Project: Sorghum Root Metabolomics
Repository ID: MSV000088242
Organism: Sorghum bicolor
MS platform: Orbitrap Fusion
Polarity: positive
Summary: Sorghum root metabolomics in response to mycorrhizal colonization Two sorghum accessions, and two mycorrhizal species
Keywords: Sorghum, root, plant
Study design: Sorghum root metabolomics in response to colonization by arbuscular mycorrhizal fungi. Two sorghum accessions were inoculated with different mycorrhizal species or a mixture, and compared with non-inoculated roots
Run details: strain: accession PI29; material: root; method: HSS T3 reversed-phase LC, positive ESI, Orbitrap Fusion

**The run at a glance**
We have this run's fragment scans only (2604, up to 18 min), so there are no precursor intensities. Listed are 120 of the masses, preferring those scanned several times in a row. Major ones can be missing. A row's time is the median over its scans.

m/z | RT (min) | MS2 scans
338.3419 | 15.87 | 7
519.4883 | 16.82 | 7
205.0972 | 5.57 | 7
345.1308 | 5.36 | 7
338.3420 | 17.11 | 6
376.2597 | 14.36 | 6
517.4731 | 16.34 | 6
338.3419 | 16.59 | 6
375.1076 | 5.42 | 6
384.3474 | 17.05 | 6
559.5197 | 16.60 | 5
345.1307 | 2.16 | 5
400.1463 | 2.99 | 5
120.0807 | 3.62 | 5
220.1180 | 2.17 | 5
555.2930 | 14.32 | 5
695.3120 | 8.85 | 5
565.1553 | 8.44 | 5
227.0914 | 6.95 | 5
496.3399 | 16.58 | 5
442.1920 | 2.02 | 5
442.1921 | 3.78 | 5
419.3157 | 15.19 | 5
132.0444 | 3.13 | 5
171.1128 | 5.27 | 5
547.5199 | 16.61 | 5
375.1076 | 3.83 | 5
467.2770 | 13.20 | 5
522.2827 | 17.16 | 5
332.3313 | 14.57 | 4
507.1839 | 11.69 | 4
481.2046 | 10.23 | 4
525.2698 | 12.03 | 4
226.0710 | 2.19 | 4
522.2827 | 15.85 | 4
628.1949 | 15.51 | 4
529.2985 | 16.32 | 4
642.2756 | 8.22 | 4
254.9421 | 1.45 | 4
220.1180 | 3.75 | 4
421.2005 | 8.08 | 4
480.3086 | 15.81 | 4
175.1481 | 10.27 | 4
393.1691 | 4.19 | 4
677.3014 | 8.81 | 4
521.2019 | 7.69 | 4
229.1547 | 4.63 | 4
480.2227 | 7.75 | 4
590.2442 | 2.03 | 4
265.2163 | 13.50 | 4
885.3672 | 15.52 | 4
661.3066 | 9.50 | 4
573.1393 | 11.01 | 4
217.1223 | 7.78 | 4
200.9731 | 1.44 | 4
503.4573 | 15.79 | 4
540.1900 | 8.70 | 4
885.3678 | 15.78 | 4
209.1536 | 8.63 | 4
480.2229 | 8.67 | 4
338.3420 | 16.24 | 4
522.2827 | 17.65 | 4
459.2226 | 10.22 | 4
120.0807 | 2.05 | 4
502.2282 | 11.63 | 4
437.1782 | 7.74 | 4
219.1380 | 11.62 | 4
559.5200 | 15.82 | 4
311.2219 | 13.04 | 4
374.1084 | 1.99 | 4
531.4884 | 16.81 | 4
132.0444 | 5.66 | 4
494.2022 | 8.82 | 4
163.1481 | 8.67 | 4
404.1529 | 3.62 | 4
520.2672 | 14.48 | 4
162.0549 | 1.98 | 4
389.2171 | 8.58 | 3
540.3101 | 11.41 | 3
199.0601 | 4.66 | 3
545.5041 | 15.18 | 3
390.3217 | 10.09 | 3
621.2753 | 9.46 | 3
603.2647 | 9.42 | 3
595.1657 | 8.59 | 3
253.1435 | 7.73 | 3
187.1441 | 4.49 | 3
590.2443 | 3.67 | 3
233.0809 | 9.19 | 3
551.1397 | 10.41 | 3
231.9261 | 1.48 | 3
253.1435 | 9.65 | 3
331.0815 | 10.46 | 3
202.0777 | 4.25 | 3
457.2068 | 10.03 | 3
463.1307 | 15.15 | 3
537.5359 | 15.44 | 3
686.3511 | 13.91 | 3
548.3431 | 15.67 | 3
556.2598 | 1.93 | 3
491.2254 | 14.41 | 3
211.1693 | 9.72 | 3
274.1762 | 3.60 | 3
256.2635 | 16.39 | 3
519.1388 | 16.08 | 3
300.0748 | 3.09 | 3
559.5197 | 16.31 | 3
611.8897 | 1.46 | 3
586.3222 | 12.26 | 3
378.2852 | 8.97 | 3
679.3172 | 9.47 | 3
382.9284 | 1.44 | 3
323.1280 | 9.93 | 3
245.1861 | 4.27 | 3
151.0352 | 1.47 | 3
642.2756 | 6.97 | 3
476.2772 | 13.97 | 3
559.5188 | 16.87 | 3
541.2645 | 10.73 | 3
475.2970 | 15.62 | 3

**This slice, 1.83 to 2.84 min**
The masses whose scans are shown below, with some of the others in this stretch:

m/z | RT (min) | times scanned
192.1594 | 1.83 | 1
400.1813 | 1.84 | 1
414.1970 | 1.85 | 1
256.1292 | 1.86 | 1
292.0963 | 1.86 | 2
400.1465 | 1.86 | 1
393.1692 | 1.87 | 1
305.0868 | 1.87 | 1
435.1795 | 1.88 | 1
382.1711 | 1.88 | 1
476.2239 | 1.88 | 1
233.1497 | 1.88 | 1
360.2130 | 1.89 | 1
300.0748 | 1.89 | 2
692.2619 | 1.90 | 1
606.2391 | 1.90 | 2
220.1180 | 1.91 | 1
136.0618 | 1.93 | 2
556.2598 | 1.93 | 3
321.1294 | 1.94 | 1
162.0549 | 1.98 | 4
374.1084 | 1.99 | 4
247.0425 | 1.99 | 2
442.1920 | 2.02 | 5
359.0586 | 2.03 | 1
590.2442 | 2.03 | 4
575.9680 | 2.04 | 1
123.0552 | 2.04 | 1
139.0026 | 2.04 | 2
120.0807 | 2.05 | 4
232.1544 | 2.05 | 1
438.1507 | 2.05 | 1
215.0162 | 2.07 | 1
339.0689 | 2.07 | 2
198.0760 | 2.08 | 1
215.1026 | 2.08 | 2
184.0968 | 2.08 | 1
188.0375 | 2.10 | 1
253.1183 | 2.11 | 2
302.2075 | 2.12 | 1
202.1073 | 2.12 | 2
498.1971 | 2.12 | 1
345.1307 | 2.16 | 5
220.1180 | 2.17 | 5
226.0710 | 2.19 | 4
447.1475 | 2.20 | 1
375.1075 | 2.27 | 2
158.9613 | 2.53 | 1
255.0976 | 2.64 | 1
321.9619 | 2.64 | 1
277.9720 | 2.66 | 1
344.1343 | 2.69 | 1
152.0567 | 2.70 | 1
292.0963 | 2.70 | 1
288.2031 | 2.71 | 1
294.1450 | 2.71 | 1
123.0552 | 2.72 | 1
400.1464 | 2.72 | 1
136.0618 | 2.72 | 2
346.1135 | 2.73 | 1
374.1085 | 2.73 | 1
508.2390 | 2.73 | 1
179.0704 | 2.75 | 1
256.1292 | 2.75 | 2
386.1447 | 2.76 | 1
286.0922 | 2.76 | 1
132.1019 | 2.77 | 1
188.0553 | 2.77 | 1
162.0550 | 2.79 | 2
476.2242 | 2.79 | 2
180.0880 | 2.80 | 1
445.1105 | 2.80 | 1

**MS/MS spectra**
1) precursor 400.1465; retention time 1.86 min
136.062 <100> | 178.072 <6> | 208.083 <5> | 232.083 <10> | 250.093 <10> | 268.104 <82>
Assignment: C15H22N5O8+; most likely C15H21N5O8 as [M+H]+. No structure assigned. (p = 0.99).
Structure candidates for C15H21N5O8 [M+H]+, most likely first: 8% OCC1OC(Nc2ncnc3c2ncn3C2OC(CO)C(O)C2O)C(O)C1O | 4% Nc1ncnc2c1ncn2C1OC(COC2OC(CO)C(O)C2O)C(O)C1O | 88% something else
Peaks: 268.104: C10H14N5O4+ loss of C5H8O4 | 250.093: C10H12N5O3+ loss of C5H10O5 | 232.083: C10H10N5O2+ loss of C5H12O6 | 208.083: C8H10N5O2+ loss of C7H12O6 | 178.072: C7H8N5O+ | 136.062: C5H6N5+

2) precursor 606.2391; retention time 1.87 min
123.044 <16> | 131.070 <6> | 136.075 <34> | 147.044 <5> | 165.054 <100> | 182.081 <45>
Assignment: Best ion formula, uncertain: C26H40NO15+. (p = 0.79).
Peaks: 182.081: C9H12NO3+ | 165.054: C9H9O3+ | 147.044: C9H7O2+ | 136.075: C8H10NO+ | 131.070: C6H11O3+ | 123.044: C7H7O2+

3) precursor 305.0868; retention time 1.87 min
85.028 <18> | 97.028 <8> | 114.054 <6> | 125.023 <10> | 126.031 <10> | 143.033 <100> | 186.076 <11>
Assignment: C12H17O9+; most likely C12H16O9 as [M+H]+. No structure assigned. (p = 0.97).
Structure candidates for C12H16O9 [M+H]+, most likely first: 45% O=c1cc(COC2OC(CO)C(O)C(O)C2O)occ1O | 4% O=c1cc(CO)occ1OC1OC(CO)C(O)C(O)C1O | 51% something else
Peaks: 143.033: C6H7O4+ loss of C6H10O5 | 125.023: C6H5O3+ loss of C6H12O6 | 97.028: C5H5O2+ | 85.028: C4H5O2+

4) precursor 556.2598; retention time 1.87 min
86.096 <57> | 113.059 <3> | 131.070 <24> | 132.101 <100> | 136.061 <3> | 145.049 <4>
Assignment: Best ion formula, uncertain: C23H42NO14+. (p = 0.81).
Peaks: 132.101: C6H14NO2+ | 131.070: C6H11O3+ | 86.096: C5H12N+

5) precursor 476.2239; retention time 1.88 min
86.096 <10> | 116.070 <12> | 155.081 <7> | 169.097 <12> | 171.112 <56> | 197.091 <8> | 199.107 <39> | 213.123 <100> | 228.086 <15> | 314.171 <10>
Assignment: C20H34N3O10+; most likely C20H33N3O10 as [M+H]+. No structure assigned. (p = 0.98).
Structure candidates for C20H33N3O10 [M+H]+, most likely first: 16% CC(OC1OC(CO)C(O)C(O)C1O)C(N)C(=O)N1CCCC1C(=O)N1CCCC1C(=O)O (in silico) | 84% something else
Peaks: 314.171: C16H26O6+• | 228.086: C10H14NO5+ | 213.123: C10H17N2O3+ | 199.107: C9H15N2O3+ | 197.091: C9H13N2O3+ | 171.112: C8H15N2O2+ | 169.097: C8H13N2O2+ | 155.081: C7H11N2O2+ | 116.070: C5H10NO2+ | 86.096: C5H12N+

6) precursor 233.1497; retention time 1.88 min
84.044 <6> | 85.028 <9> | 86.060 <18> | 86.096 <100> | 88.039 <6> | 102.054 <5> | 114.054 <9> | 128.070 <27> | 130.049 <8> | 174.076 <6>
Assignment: C10H21N2O4+; most likely C10H20N2O4 as [M+H]+. No structure assigned. (p = 0.99). Likely class: Carboxylic acids and derivatives.
Peaks: 174.076: C7H12NO4+ loss of C3H9N | 130.049: C5H8NO3+ loss of C5H13NO | 128.070: C6H10NO2+ loss of C4H11NO2 | 114.054: C5H8NO2+ loss of C5H13NO2 | 102.054: C4H8NO2+ loss of C6H13NO2 | 88.039: C3H6NO2+ loss of C7H15NO2 | 86.096: C5H12N+ loss of C5H9NO4 | 86.060: C4H8NO+ loss of C6H13NO3 | 85.028: C4H5O2+ loss of C6H16N2O2 | 84.044: C4H6NO+ loss of C6H15NO3

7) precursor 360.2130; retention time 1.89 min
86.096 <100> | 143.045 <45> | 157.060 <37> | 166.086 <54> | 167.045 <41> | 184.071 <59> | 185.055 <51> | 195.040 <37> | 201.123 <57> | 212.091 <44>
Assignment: Fragments with one fitting formula: 166.086 C9H12NO2+, 157.060 C6H9N2O3+, 143.045 C5H7N2O3+, 86.096 C5H12N+. Formula: undetermined. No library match.

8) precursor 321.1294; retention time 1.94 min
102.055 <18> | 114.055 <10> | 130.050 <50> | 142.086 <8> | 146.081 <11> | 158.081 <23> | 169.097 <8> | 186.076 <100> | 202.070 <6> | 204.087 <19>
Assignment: C12H21N2O8+; most likely C12H20N2O8 as [M+H]+. No structure assigned. (p = 0.98). Likely class: Carboxylic acids and derivatives.
Structure candidates for C12H20N2O8 [M+H]+, most likely first: 15% 3-epi-3-hydroxy-2'-deoxymugineic acid, O=C(O)C(O)CCNC(CCN1CC(O)C1C(=O)O)C(=O)O | 85% something else
Peaks: 204.087: C8H14NO5+ loss of C4H7NO3 | 202.070: C8H12NO5+ loss of C4H9NO3 | 186.076: C8H12NO4+ loss of C4H9NO4 | 169.097: C8H13N2O2+ loss of C4H8O6 | 158.081: C7H12NO3+ loss of C5H9NO5 | 146.081: C6H12NO3+ loss of C6H9NO5 | 142.086: C7H12NO2+ loss of C5H9NO6 | 130.050: C5H8NO3+ loss of C7H13NO5 | 114.055: C5H8NO2+ | 102.055: C4H8NO2+

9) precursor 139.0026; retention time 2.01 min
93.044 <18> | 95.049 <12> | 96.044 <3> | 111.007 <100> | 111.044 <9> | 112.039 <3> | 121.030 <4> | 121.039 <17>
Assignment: Ion formula C6H3O4+; adduct and structure open. (p = 0.98).
Peaks: 111.007: C5H3O3+ loss of CO

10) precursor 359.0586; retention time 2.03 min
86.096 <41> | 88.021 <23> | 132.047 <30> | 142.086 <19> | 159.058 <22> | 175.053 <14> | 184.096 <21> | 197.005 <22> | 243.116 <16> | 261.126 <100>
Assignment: Precursor loses C6H10O5 to 197.005. Fragments with one fitting formula: 142.086 C7H12NO2+, 86.096 C5H12N+. Commonly read as 86.096 (leucine or isoleucine immonium), though other structures fit. Formula: undetermined. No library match.

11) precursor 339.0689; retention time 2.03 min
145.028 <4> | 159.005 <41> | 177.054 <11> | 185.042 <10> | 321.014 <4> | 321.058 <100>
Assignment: C13H16NaO9+; most likely C13H16O9 as [M+Na]+. No structure assigned. (p = 0.99).
Peaks: 321.058: C13H14NaO8+ loss of H2O | 185.042: C6H10NaO5+ loss of C7H6O4 | 177.054: C10H9O3+ loss of C3H7NaO6 | 159.005: C7H4NaO3+ loss of C6H12O6

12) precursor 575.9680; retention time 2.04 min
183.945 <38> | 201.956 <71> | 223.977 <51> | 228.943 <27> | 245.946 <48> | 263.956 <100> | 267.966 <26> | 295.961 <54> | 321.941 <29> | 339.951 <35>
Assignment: Reads as inorganic or metal-containing ion. (p = 0.80)

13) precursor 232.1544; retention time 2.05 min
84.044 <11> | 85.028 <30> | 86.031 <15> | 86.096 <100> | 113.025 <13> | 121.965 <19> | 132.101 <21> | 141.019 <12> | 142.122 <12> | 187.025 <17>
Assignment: Ion formula C11H22NO4+; adduct and structure open. (p = 0.96). Likely class: Carboxylic acids and derivatives.
Peaks: 142.122: C8H16NO+ loss of C3H6O3 | 132.101: C6H14NO2+ loss of C5H8O2 | 86.096: C5H12N+ loss of C6H10O4 | 85.028: C4H5O2+ loss of C7H17NO2 | 84.044: C4H6NO+ loss of C7H16O3

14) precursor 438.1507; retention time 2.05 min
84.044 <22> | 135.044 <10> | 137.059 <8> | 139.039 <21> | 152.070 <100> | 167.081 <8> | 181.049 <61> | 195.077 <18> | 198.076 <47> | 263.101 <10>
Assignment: Ion formula C19H24N3O9+; adduct and structure open. (p = 0.99). Likely class: Polypeptides.
Peaks: 263.101: C13H15N2O4+ loss of C6H9NO5 | 198.076: C9H12NO4+ | 195.077: C9H11N2O3+ | 181.049: C9H9O4+ | 167.081: C8H11N2O2+ | 152.070: C8H10NO2+ | 139.039: C7H7O3+ | 137.059: C8H9O2+ | 135.044: C8H7O2+ | 84.044: C4H6NO+

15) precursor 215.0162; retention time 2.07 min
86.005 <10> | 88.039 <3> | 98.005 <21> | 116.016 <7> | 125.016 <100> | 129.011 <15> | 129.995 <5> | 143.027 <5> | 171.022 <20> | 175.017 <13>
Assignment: Best ion formula, uncertain: C7H8ClN4S+. (p = 0.65).
Peaks: 125.016: C5H5N2S+ loss of C2H3ClN2 | 98.005: C4H4NS+ loss of C3H4ClN3 | 86.005: C3H4NS+ loss of C4H4ClN3

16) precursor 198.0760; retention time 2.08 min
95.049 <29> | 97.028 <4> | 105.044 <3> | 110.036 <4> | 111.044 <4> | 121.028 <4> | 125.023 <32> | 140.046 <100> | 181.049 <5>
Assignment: Ion formula C9H12NO4+; adduct and structure open. (p = 1.00). Likely class: Phenols. May be an in-source fragment.
Peaks: 181.049: C9H9O4+ loss of NH3 | 140.046: C7H8O3+• | 125.023: C6H5O3+ loss of C3H7NO | 121.028: C7H5O2+ loss of C2H7NO2 | 97.028: C5H5O2+ loss of C4H7NO2 | 95.049: C6H7O+ loss of C3H5NO3

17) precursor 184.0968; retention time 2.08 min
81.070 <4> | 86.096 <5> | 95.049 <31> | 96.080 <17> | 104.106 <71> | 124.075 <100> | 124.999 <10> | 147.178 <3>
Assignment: Ion formula C9H14NO3+; adduct and structure open. May be an in-source fragment. (p = 0.99).
Peaks: 124.075: C7H10NO+ loss of C2H4O2 | 96.080: C6H10N+ loss of C3H4O3 | 95.049: C6H7O+ loss of C3H7NO2 | 86.096: C5H12N+ loss of C4H2O3

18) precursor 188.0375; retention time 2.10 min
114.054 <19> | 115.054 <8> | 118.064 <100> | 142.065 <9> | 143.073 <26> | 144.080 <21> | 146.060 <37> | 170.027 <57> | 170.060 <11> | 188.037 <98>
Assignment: Reads as calcium adduct ion (CaC9H10NO+). (p = 0.56)

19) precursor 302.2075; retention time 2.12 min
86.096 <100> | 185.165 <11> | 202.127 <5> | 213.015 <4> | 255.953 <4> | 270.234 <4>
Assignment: C14H28N3O4+; most likely C14H27N3O4 as [M+H]+. No structure assigned. (p = 0.88).
Structure candidates for C14H27N3O4 [M+H]+, most likely first: 12% CC(C)CC(N)C(=O)NCC(=O)NC(CC(C)C)C(=O)O | 5% Ile-Gly-Ile, CCC(C)C(N)C(=O)NCC(=O)NC(C(=O)O)C(C)CC | 4% Leu-Ile-Gly, CCC(C)C(NC(=O)C(N)CC(C)C)C(=O)NCC(=O)O | 3% Ile-Leu-Gly, CCC(C)C(N)C(=O)NC(CC(C)C)C(=O)NCC(=O)O | 76% something else
Peaks: 185.165: C10H21N2O+ loss of C4H7NO3 | 86.096: C5H12N+

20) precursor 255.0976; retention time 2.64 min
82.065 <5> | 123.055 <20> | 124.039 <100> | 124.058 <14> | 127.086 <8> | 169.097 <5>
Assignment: Ion formula C11H15N2O5+; adduct and structure open. (p = 0.97).
Peaks: 169.097: C8H13N2O2+ loss of C3H2O3 | 127.086: C6H11N2O+ loss of C5H4O4 | 124.039: C6H6NO2+ loss of C5H9NO3 | 123.055: C6H7N2O+ loss of C5H8O4 | 82.065: C5H8N+ loss of C6H7NO5

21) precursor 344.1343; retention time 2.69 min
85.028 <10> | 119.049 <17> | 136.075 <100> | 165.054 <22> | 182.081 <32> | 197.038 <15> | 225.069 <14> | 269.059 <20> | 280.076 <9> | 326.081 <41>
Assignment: C15H22NO8+; most likely C15H21NO8 as [M+H]+. No structure assigned. (p = 0.96).
Structure candidates for C15H21NO8 [M+H]+, most likely first: 32% beta-Glucopyranosyl-O-tyrosine, NC(Cc1ccc(OC2OC(CO)C(O)C(O)C2O)cc1)C(=O)O | 3% O=C(O)C(Cc1ccc(O)cc1)NC1OC(CO)C(O)C(O)C1O | 65% something else
Peaks: 182.081: C9H12NO3+ loss of C6H10O5 | 165.054: C9H9O3+ loss of C6H13NO5 | 136.075: C8H10NO+ | 119.049: C8H7O+ | 85.028: C4H5O2+

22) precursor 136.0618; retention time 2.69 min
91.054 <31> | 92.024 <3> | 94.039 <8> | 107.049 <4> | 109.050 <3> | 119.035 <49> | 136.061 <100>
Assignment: Ion formula C5H6N5+; adduct and structure open. (p = 1.00). Likely class: Imidazopyrimidines.
Peaks: 136.061: C5H6N5+ precursor | 119.035: C5H3N4+ loss of NH3 | 109.050: C4H5N4+ loss of HCN | 94.039: C4H4N3+ loss of CH2N2 | 92.024: C4H2N3+ loss of CH4N2

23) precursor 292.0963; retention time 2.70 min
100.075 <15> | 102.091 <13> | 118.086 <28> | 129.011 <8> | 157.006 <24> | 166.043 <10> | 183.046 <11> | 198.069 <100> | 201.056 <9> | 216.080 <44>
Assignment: Best ion formula, uncertain: C10H18N3O5S+. (p = 0.57).
Structure candidates for C10H17N3O5S [M+H]+, most likely first: 12% COS(=O)c1ncc(C(O)C(C(=O)[O-])[N+](C)(C)C)[nH]1 (in silico) | 88% something else
Peaks: 216.080: C8H14N3O2S+ loss of C2H4O3 | 198.069: C8H12N3OS+ loss of C2H6O4 | 183.046: C7H9N3OS+• | 166.043: C7H8N3S+ | 157.006: C5H5N2O2S+ loss of C5H13NO3 | 129.011: C4H5N2OS+ loss of C6H13NO4 | 118.086: C5H12NO2+ loss of C5H6N2O3S | 102.091: C5H12NO+ loss of C5H6N2O4S | 100.075: C5H10NO+ loss of C5H8N2O4S

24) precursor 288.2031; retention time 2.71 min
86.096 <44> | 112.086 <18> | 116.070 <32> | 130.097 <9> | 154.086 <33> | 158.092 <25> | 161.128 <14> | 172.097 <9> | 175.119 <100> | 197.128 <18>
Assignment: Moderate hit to isoleucylarginine, CCC(C)C(N)C(=O)NC(CCCN=C(N)N)C(=O)O; C12H25N5O3 as [M+H]+. The formula is firmer than the structure. Class: Carboxylic acids and derivatives.
Peaks: 175.119: C6H15N4O2+ loss of C6H11NO | 158.092: C6H12N3O2+ loss of C6H14N2O | 130.097: C5H12N3O+ loss of C7H14N2O2 | 116.070: C5H10NO2+ loss of C7H16N4O | 112.086: C5H10N3+ loss of C7H16N2O3 | 86.096: C5H12N+

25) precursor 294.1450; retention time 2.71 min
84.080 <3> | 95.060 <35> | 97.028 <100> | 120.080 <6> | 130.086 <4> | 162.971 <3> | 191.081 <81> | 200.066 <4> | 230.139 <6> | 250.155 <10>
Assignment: Best ion formula, uncertain: C14H20N3O4+. (p = 0.60).
Peaks: 200.066: C7H10N3O4+ loss of C7H10 | 191.081: C10H11N2O2+ loss of C4H9NO2 | 120.080: C8H10N+ loss of C6H10N2O4 | 97.028: C5H5O2+ loss of C9H15N3O2 | 95.060: C5H7N2+ loss of C9H13NO4

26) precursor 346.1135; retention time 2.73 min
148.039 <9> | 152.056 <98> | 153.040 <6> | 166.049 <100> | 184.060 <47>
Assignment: Best ion formula, uncertain: C14H20NO9+. (p = 0.58).
Peaks: 184.060: C8H10NO4+ loss of C6H10O5 | 166.049: C8H8NO3+ loss of C6H12O6 | 148.039: C8H6NO2+ loss of C6H14O7

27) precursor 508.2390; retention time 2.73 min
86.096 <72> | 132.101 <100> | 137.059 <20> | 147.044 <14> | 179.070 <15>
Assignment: Formula only (level 4): ion C22H38NO12+; adduct uncertain.
Peaks: 179.070: C10H11O3+ | 147.044: C9H7O2+ | 137.059: C8H9O2+

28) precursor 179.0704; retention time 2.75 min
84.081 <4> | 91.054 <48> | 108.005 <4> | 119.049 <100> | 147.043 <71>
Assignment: [M+H]+ of C10H10O3; a weak lead is Methyl 4-hydroxycinnamate, COC(=O)C=Cc1ccc(O)cc1 or something close to it. (p = 0.66).
Structure candidates for C10H10O3 [M+H]+, most likely first: 34% Methyl 4-hydroxycinnamate, COC(=O)C=Cc1ccc(O)cc1 | 66% something else
Peaks: 147.043: C9H7O2+ loss of CH4O | 119.049: C8H7O+ loss of C2H4O2 | 91.054: C7H7+ loss of C3H4O3

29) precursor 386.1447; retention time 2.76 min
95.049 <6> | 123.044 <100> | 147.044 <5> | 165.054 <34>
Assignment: Ion formula C17H24NO9+; adduct and structure open. (p = 0.99).
Peaks: 165.054: C9H9O3+ | 147.044: C9H7O2+ | 123.044: C7H7O2+ | 95.049: C6H7O+

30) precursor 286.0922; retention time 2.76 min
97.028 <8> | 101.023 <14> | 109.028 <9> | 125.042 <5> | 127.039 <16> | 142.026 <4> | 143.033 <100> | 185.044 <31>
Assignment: C12H16NO7+; most likely C12H12O7 as [M+NH4]+. No structure assigned. (p = 0.97).
Structure candidates for C12H12O7 [M+NH4]+, most likely first: 13% (2,3-diacetyloxy-5-hydroxyphenyl) acetate, CC(=O)Oc1cc(O)cc(OC(C)=O)c1OC(C)=O | 11% (3,5-diacetyloxy-4-hydroxyphenyl) acetate, CC(=O)Oc1cc(OC(C)=O)c(O)c(OC(C)=O)c1 (in silico) | 76% something else
Peaks: 185.044: C8H9O5+ loss of C4H7NO2 | 143.033: C6H7O4+ loss of C6H9NO3 | 127.039: C6H7O3+ loss of C6H9NO4 | 109.028: C6H5O2+ loss of C6H11NO5 | 101.023: C4H5O3+ loss of C8H11NO4 | 97.028: C5H5O2+ loss of C7H11NO5

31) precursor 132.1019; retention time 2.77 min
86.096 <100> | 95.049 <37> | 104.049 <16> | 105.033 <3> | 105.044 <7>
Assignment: C6H14NO2+; most likely C6H13NO2 as [M+H]+. No structure assigned. (p = 0.89). Likely class: Carboxylic acids and derivatives.
Structure candidates for C6H13NO2 [M+H]+, most likely first: 11% Isoleucine, CCC(C)C(N)C(=O)O | 89% something else
Peaks: 86.096: C5H12N+ loss of CH2O2

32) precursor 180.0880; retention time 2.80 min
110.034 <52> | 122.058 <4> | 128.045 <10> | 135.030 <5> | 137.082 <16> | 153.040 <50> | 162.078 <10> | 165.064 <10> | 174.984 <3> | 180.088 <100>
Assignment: Tentatively CN(C)c1nc2nc[nH]c2c(=O)[nH]1 (C7H9N5O, [M+H]+). (p = 0.62). Likely class: Imidazopyrimidines.
Structure candidates for C7H9N5O [M+H]+, most likely first: 62% CN(C)c1nc2nc[nH]c2c(=O)[nH]1 | 38% something else
Peaks: 180.088: C7H10N5O+ precursor | 165.064: C6H7N5O+• | 162.078: C7H8N5+ loss of H2O | 137.082: C6H9N4+ loss of HNCO | 135.030: C5H3N4O+ loss of C2H7N | 110.034: C4H4N3O+ loss of C3H6N2

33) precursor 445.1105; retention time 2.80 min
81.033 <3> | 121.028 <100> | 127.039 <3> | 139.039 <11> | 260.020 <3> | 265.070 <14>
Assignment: C17H26KO11+; most likely C17H26O11 as [M+K]+. No structure assigned. This ion alone may not settle the call. (p = 0.73).
Peaks: 139.039: C7H7O3+ | 121.028: C7H5O2+

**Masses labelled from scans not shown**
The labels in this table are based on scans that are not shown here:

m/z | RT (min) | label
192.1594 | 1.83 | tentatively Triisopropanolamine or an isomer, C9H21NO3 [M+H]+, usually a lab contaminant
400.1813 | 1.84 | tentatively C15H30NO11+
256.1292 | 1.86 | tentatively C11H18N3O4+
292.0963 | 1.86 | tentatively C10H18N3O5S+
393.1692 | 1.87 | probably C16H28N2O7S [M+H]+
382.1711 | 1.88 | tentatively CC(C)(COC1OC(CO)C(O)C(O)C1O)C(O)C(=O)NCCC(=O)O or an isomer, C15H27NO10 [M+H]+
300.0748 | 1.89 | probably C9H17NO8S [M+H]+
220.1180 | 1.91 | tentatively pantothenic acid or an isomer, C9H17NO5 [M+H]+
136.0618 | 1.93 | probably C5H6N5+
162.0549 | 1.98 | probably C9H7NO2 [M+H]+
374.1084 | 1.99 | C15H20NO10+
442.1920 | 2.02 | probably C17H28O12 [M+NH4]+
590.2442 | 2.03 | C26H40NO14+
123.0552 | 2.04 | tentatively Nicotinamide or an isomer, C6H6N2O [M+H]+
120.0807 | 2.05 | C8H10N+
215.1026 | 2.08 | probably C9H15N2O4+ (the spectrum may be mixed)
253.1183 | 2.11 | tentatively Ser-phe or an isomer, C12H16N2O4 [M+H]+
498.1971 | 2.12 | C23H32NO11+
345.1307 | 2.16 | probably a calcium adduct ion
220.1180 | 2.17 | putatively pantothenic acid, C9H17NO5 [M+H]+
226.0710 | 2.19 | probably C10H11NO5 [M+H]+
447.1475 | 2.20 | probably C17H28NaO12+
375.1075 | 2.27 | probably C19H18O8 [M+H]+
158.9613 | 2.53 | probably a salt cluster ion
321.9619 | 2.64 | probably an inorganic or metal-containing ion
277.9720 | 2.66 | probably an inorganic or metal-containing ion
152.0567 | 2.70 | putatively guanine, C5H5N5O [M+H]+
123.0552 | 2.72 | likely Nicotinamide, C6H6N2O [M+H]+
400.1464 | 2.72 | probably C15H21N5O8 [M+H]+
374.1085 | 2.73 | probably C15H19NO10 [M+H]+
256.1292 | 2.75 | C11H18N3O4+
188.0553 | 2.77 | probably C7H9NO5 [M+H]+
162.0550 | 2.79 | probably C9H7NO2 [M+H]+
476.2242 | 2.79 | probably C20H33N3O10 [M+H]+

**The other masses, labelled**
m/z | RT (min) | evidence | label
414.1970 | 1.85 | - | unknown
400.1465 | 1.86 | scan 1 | probably C15H21N5O8 [M+H]+
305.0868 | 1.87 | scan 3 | probably C12H16O9 [M+H]+
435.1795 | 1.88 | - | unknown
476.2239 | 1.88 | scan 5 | probably C20H33N3O10 [M+H]+
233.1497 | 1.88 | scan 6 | probably C10H20N2O4 [M+H]+
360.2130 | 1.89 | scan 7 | unknown
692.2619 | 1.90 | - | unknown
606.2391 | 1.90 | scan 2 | tentatively C26H40NO15+
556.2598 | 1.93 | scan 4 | tentatively C23H42NO14+
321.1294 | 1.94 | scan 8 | probably C12H20N2O8 [M+H]+
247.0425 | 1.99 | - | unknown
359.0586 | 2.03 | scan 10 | unknown
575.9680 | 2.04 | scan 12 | probably an inorganic or metal-containing ion
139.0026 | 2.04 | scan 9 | C6H3O4+
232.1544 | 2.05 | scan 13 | C11H22NO4+
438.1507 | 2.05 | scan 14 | C19H24N3O9+
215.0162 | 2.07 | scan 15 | tentatively C7H8ClN4S+
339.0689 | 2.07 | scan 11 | probably C13H16O9 [M+Na]+
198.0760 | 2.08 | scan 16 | C9H12NO4+
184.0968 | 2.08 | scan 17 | C9H14NO3+
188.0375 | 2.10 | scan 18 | probably a calcium adduct ion
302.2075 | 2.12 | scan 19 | probably C14H27N3O4 [M+H]+
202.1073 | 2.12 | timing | probably [M+H-H2O]+ of the molecule that gives 220.1180 (putatively pantothenic acid)
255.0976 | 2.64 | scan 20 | C11H15N2O5+
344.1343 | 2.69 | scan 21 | probably C15H21NO8 [M+H]+
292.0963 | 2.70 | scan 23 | tentatively C10H18N3O5S+
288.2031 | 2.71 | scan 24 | tentatively isoleucylarginine or an isomer, C12H25N5O3 [M+H]+
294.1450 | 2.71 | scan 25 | tentatively C14H20N3O4+
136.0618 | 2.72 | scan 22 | C5H6N5+
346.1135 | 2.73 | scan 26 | tentatively C14H20NO9+
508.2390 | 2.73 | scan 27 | C22H38NO12+
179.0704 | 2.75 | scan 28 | tentatively Methyl 4-hydroxycinnamate or an isomer, C10H10O3 [M+H]+
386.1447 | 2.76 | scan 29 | C17H24NO9+
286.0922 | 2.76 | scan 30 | probably C12H12O7 [M+NH4]+
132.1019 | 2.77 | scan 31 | probably C6H13NO2 [M+H]+
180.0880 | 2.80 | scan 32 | tentatively CN(C)c1nc2nc[nH]c2c(=O)[nH]1, C7H9N5O [M+H]+
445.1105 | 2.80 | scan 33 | probably C17H26O11 [M+K]+

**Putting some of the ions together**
- At 2.17 min, 2 masses probably come from one molecule, putatively pantothenic acid (C9H17NO5): 220.1180 [M+H]+ and 202.1073 [M+H-H2O]+.